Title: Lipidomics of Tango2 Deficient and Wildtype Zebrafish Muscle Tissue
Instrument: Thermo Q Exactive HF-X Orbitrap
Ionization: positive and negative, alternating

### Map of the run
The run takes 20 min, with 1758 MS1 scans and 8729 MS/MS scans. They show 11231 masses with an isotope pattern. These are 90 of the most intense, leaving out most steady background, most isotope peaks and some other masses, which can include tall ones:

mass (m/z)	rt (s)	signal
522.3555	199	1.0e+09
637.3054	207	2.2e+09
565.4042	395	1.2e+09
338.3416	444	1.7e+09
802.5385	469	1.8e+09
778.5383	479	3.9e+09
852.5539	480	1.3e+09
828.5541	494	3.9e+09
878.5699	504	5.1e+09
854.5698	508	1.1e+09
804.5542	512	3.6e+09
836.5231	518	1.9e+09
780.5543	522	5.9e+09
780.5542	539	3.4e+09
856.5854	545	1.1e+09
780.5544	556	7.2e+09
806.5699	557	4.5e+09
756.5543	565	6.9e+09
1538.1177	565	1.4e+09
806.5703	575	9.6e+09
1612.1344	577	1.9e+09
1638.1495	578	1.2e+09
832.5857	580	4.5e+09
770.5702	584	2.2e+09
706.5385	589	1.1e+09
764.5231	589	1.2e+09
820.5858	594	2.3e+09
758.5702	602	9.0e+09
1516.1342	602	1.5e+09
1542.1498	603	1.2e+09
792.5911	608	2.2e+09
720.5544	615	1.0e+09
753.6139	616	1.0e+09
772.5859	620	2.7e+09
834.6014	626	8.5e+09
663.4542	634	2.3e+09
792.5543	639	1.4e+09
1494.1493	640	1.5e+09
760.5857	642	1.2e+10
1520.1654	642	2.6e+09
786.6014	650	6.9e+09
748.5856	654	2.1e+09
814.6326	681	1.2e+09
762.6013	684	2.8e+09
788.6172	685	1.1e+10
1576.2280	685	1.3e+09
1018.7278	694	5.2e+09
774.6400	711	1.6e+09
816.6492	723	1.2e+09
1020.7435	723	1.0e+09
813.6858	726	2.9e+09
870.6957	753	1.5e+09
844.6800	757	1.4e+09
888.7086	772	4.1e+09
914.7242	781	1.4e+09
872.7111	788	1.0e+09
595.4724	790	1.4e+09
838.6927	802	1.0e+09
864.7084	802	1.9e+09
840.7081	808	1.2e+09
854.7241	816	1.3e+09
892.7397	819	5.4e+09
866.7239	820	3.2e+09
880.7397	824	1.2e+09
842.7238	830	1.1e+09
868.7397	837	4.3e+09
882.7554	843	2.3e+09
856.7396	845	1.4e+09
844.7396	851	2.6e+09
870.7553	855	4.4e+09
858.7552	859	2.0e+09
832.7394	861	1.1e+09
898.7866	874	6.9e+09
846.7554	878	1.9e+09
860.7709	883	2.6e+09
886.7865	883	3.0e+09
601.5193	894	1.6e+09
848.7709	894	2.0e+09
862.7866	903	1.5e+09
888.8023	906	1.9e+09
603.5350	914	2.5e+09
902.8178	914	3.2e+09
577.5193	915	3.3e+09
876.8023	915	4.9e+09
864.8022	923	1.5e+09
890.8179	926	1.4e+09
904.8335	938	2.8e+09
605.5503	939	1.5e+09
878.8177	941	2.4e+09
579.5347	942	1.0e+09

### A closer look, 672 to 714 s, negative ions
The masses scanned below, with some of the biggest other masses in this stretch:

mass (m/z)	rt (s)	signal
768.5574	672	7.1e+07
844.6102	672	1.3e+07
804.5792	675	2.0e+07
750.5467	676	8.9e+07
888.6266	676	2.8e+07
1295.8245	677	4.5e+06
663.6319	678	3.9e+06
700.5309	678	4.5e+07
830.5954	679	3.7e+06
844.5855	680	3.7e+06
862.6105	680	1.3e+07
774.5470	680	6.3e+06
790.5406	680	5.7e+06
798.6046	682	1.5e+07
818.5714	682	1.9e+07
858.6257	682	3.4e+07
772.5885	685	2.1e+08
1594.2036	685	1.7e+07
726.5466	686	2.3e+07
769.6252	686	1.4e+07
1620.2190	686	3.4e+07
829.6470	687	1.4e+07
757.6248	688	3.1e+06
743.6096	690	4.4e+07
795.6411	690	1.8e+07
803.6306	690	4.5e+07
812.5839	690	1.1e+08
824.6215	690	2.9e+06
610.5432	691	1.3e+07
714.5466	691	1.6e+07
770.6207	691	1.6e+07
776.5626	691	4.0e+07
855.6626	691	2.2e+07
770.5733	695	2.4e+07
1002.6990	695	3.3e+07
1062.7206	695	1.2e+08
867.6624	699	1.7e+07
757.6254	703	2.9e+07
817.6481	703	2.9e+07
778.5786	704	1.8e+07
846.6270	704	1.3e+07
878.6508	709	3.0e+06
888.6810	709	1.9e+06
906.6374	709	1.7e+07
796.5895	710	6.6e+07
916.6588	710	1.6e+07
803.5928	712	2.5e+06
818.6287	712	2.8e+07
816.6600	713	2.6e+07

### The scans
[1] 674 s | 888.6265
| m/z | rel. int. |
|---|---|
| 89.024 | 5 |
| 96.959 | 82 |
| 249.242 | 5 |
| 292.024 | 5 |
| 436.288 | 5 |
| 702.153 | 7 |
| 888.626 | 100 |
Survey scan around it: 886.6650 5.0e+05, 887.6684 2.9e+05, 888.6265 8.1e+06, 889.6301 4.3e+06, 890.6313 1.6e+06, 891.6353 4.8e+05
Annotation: Best ion formula, uncertain: C48H90NO11S-.

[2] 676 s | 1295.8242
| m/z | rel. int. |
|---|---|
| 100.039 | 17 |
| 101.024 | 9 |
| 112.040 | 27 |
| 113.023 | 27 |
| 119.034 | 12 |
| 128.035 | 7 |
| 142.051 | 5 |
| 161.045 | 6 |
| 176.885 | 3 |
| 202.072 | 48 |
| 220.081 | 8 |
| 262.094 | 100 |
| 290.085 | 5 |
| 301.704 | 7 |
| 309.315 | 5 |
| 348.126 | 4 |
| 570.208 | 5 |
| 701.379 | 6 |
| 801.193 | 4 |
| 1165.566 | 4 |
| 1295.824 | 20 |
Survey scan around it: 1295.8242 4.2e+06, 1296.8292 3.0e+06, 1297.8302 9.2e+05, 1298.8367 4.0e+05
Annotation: Best ion formula, uncertain: C65H119N2O23-. This ion alone may not settle the call.
Annotated peaks: 1295.824: precursor | 348.126: C21H18NO4- | 262.094: C10H16NO7- | 202.072: C8H12NO5- | 101.024: C4H5O3-

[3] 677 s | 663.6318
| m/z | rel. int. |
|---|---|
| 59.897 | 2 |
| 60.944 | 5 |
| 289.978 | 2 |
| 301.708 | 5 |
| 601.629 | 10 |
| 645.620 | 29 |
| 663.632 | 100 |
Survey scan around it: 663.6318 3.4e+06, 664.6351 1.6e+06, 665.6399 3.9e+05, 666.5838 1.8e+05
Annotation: Likely formula C43H84O4 ([M-H]-, ion C43H83O4-). Class: Fatty Acyls.
Chance of each structure for C43H84O4 [M-H]-: tritetracontanedioic acid, O=C(O)CCCCCCCCCCCCCCCCCCCCCCCCCCCCCCCCCCCCCCCCCC(=O)O, p=12% | 2,2-bis(15-methylhexadecyl)nonanedioic acid, CC(C)CCCCCCCCCCCCCCC(CCCCCCCCCCCCCCC(C)C)(CCCCCCC(=O)O)C(=O)O, p=9% | 2,2-bis(16-methylheptadecyl)heptanedioic acid, CC(C)CCCCCCCCCCCCCCCC(CCCCCCCCCCCCCCCC(C)C)(CCCCC(=O)O)C(=O)O, p=5% | not listed, p=74%
Annotated peaks: 663.632: precursor | 645.620: C43H81O3- (loss of H2O)

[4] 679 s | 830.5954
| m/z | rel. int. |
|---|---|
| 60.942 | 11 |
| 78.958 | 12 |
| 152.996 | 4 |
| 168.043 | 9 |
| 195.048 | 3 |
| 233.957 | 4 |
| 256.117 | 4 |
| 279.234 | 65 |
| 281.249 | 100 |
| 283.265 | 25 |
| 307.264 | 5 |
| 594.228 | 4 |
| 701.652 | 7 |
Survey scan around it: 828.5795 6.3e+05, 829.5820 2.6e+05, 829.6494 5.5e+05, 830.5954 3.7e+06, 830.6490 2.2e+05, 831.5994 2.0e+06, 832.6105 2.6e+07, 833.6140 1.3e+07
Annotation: Best ion formula, uncertain: C45H85NO10P-. Class: Glycerophospholipids.
Annotated peaks: 283.265: C18H35O2- | 281.249: C18H33O2- | 279.234: C18H31O2- | 152.996: C3H6O5P-

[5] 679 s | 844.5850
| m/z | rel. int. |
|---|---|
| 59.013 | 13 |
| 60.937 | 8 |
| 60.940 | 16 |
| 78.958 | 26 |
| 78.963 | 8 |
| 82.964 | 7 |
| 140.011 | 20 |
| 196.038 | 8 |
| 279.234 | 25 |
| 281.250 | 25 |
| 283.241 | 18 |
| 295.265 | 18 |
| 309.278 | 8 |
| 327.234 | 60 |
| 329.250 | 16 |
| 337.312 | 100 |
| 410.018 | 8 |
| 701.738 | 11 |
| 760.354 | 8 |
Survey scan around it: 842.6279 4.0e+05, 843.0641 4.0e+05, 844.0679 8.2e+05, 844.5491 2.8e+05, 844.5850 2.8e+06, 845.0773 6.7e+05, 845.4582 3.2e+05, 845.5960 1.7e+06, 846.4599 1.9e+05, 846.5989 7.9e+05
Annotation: [M-H]- of PE 22:1_22:6, C49H84NO8P (rule-based lipid annotation). Double-bond positions are not determined.
Annotated peaks: 337.312: C22H41O2- | 329.250: C22H33O2- | 327.234: C22H31O2- | 295.265: C19H35O2- | 281.250: C18H33O2- | 279.234: C18H31O2- | 140.011: C6H4O4-•

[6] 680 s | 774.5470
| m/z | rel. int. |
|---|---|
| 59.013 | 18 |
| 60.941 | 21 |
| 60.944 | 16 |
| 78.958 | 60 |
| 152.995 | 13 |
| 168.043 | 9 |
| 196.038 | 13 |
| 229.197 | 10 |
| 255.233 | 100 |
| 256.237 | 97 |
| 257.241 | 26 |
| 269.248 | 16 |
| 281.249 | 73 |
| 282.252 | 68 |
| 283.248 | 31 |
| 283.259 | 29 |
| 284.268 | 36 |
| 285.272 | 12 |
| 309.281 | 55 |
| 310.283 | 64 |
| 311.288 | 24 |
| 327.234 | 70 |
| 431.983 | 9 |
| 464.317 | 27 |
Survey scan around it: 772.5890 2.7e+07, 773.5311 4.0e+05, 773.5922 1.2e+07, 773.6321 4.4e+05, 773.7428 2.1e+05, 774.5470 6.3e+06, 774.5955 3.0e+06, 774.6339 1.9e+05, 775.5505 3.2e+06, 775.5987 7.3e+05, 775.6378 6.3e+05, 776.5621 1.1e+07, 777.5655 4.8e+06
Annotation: Likely formula C45H78NO7P ([M-H]-, ion C45H77NO7P-).

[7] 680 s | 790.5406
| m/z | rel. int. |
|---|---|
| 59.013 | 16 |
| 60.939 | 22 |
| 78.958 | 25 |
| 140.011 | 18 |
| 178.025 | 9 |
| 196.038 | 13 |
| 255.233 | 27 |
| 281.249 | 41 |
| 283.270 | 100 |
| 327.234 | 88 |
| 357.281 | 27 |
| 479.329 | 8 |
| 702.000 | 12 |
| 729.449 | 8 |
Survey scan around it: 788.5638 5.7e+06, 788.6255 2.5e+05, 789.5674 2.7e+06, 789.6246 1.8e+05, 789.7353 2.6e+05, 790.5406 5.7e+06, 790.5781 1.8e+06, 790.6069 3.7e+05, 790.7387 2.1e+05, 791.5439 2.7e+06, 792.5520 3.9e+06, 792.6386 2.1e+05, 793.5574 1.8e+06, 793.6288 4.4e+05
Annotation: Best ion formula, uncertain: C45H77NO8P-. This scan alone may not settle the call.

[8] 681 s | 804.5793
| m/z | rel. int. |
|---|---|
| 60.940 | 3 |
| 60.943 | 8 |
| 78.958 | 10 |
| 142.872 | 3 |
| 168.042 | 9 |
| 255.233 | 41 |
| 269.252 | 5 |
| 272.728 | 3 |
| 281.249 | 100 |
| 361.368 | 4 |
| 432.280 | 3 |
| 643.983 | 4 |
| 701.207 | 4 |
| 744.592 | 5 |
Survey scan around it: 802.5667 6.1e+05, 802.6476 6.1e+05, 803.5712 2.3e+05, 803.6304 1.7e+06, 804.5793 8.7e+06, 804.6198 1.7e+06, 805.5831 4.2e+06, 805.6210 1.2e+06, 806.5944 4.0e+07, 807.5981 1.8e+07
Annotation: Best ion formula, uncertain: C43H83NO10P-. This ion alone may not settle the call.
Annotated peaks: 281.249: C18H33O2-

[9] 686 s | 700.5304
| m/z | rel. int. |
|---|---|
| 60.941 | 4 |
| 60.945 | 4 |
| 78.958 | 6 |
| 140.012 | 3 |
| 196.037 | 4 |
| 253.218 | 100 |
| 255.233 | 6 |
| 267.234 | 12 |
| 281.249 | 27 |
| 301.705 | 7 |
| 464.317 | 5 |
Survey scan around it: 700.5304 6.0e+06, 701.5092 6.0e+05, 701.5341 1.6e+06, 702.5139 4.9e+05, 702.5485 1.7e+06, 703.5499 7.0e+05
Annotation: Likely formula C39H76NO7P ([M-H]-, ion C39H75NO7P-). Class: Glycerophospholipids.
Annotated peaks: 464.317: C23H47NO6P- | 281.249: C18H33O2- | 267.234: C17H31O2- | 253.218: C16H29O2-

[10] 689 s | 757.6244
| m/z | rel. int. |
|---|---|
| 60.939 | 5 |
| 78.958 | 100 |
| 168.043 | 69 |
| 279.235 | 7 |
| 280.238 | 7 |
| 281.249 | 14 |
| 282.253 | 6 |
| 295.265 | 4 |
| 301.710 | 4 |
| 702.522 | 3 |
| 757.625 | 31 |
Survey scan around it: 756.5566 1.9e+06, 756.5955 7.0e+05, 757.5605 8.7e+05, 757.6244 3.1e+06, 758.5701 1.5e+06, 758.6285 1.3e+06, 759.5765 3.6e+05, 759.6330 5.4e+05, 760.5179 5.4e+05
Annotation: Best ion formula, uncertain: C43H86N2O6P-. This ion alone may not settle the call.

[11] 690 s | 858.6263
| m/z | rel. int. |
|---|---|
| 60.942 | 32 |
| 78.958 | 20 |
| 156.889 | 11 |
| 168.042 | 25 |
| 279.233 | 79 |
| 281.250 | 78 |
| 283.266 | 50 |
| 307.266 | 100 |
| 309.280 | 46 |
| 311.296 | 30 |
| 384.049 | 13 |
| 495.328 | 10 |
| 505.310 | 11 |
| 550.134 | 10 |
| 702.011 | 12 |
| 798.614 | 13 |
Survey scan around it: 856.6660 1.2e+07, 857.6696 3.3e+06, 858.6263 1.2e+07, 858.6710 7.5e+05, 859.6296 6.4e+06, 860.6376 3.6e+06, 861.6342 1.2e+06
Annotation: Composition C47H89NO10P-; not identified further. This scan alone may not settle the call.

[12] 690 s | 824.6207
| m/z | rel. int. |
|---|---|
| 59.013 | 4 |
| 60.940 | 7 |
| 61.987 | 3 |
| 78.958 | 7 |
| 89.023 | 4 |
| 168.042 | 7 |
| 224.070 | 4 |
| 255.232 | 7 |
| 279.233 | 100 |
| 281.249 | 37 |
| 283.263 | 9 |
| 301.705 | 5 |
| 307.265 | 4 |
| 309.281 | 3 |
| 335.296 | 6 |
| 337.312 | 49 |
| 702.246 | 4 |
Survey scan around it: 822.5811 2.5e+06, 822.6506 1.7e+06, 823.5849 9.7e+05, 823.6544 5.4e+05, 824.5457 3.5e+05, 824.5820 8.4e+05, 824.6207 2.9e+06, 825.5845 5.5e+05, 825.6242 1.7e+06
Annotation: Likely the lipid PE 42:3 (C47H88NO8P, [M-H]-).
Annotated peaks: 337.312: C22H41O2- | 335.296: C22H39O2- | 281.249: C18H33O2- | 279.233: C18H31O2-

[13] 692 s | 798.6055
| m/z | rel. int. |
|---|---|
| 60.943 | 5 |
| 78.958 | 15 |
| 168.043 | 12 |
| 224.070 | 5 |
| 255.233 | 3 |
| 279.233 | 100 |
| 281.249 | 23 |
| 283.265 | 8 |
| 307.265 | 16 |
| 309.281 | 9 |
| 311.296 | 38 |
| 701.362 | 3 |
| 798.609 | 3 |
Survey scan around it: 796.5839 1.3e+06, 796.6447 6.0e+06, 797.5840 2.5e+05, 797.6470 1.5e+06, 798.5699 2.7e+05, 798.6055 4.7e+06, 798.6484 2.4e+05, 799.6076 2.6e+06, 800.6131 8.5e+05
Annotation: Likely formula C45H86NO8P ([M-H]-, ion C45H85NO8P-). Class: Glycerophospholipids. This scan alone may not settle the call.
Chance of each structure for C45H86NO8P [M-H]-: CCCCCCC=CCCCCCCCCCCCC(=O)OC(COC(=O)CCCCCCCCCC=CCCCCCC)COP(=O)(O)OCCN(C)C, p=6% | Pe-nme2(20:1(11Z)/18:1(11Z)), CCCCCCC=CCCCCCCCCCC(=O)OC(COC(=O)CCCCCCCCCC=CCCCCCCCC)COP(=O)(O)OCCN(C)C, p=4% | not listed, p=90%
Annotated peaks: 798.609: precursor | 311.296: C20H39O2- | 309.281: C20H37O2- | 307.265: C20H35O2- | 283.265: C18H35O2- | 281.249: C18H33O2- | 279.233: C18H31O2- | 224.070: C7H15NO5P-

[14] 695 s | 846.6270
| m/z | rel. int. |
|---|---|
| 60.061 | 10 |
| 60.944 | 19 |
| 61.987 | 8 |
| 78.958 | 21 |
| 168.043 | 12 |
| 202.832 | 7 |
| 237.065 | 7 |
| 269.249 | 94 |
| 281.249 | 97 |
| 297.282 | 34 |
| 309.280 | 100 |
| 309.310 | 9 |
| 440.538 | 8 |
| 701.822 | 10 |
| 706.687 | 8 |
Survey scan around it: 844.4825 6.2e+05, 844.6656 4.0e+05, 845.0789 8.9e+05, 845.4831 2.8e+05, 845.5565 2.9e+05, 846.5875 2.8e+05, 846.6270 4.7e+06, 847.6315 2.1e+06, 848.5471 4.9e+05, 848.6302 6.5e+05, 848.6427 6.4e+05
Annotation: Likely formula C45H88NO8P ([M+HCOO]-, ion C46H89NO10P-). Class: Glycerophospholipids. This scan alone may not settle the call.
Annotated peaks: 297.282: C19H37O2- | 281.249: C18H33O2- | 269.249: C17H33O2- | 168.043: C4H11NO4P-

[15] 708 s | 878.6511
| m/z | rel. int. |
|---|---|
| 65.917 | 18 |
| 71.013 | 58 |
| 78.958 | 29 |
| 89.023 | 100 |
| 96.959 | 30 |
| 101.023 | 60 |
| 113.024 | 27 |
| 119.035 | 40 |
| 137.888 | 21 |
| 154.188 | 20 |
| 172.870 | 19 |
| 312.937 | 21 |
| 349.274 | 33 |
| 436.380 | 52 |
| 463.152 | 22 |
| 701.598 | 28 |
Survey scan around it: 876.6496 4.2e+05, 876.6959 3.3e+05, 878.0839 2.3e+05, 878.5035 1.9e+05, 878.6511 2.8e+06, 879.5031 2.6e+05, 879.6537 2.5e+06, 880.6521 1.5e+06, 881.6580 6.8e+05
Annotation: Best ion formula, uncertain: C48H93ClNO10-. This ion alone may not settle the call.

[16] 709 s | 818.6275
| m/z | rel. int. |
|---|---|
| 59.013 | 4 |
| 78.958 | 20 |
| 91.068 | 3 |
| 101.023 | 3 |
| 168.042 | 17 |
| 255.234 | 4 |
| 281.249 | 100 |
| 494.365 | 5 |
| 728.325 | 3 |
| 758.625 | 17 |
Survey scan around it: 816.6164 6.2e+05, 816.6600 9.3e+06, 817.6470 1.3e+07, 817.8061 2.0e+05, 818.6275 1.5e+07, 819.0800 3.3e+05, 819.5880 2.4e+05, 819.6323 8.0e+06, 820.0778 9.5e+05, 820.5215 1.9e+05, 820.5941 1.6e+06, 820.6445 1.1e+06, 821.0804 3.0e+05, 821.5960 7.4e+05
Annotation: Likely the lipid PC O-36:1 (C44H88NO7P, [M+HCOO]-). This scan alone may not settle the call.
Annotated peaks: 494.365: C25H53NO6P- | 281.249: C18H33O2- | 255.234: C16H31O2-

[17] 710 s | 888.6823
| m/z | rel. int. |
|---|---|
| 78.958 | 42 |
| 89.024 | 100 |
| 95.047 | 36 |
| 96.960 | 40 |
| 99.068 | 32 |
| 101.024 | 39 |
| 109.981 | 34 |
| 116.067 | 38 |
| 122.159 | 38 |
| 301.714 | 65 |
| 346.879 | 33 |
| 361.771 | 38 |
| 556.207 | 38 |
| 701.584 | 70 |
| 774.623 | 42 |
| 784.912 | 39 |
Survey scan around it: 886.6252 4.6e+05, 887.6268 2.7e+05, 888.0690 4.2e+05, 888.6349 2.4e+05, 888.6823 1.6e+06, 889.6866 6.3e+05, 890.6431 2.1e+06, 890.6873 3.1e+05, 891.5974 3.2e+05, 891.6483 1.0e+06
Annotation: Best ion formula, uncertain: C49H94NO12-. This scan alone may not settle the call. Some main peaks are unassigned, so the spectrum may be mixed.

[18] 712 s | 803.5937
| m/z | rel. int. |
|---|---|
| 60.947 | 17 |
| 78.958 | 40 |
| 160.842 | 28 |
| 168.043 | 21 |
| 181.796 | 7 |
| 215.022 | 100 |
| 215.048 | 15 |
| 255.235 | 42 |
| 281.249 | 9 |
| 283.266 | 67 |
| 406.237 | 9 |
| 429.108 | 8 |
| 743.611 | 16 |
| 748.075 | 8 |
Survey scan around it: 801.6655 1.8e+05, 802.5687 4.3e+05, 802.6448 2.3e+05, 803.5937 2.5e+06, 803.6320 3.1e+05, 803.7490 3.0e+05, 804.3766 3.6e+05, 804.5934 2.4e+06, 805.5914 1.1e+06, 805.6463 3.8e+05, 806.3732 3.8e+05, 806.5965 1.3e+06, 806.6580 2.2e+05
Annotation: Best ion formula, uncertain: C43H84N2O9P-.
Chance of each structure for C43H85N2O9P [M-H]-: CCCCCCCCCCCCCCCC(=O)OCC(COP(=O)(O)OCCNC(=O)CCCCCN)OC(=O)CCCCCCCCCCCCCCC, p=39% | not listed, p=61%
Annotated peaks: 406.237: C19H37NO6P- | 283.266: C18H35O2- | 255.235: C16H31O2- | 215.048: C11H7N2O3- | 168.043: C8H8O4-•

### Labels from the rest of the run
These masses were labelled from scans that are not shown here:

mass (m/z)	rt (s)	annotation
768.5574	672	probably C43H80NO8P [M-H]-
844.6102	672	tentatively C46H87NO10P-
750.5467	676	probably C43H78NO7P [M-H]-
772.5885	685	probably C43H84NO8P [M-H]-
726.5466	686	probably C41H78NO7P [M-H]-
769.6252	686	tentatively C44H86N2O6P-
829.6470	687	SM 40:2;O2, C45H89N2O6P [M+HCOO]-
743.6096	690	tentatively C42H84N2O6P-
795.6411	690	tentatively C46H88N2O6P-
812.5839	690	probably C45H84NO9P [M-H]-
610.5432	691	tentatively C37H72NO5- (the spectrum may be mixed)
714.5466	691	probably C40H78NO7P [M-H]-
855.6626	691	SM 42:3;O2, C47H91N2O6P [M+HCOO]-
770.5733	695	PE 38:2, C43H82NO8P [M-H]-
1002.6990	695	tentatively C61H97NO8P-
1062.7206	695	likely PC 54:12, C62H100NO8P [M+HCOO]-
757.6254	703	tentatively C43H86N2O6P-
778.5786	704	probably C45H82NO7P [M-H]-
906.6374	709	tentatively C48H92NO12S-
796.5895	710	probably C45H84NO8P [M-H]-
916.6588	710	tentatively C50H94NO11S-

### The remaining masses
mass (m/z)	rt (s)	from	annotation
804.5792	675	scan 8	tentatively C43H83NO10P-
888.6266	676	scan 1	tentatively C48H90NO11S-
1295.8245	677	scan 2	tentatively C65H119N2O23-
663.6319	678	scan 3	probably C43H84O4 [M-H]-
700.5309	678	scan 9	probably C39H76NO7P [M-H]-
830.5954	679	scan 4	tentatively C45H85NO10P-
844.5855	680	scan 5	PE 22:1_22:6, C49H84NO8P [M-H]-
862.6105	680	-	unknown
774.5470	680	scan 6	probably C45H78NO7P [M-H]-
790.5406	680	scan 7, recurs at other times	tentatively C45H77NO8P- (perhaps background, or a peak's tail)
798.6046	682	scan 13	probably C45H86NO8P [M-H]-
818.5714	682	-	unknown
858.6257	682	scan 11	probably C47H89NO10P-
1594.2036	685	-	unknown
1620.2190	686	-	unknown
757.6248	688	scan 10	tentatively C43H86N2O6P-
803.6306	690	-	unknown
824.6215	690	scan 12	likely PE 42:3, C47H88NO8P [M-H]-
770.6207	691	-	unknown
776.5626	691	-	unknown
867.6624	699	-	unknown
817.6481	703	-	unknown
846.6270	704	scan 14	probably C45H88NO8P [M+HCOO]-
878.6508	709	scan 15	tentatively C48H93ClNO10-
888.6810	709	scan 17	tentatively C49H94NO12- (the spectrum may be mixed)
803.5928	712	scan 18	tentatively C43H84N2O9P-
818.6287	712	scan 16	likely PC O-36:1, C44H88NO7P [M+HCOO]-
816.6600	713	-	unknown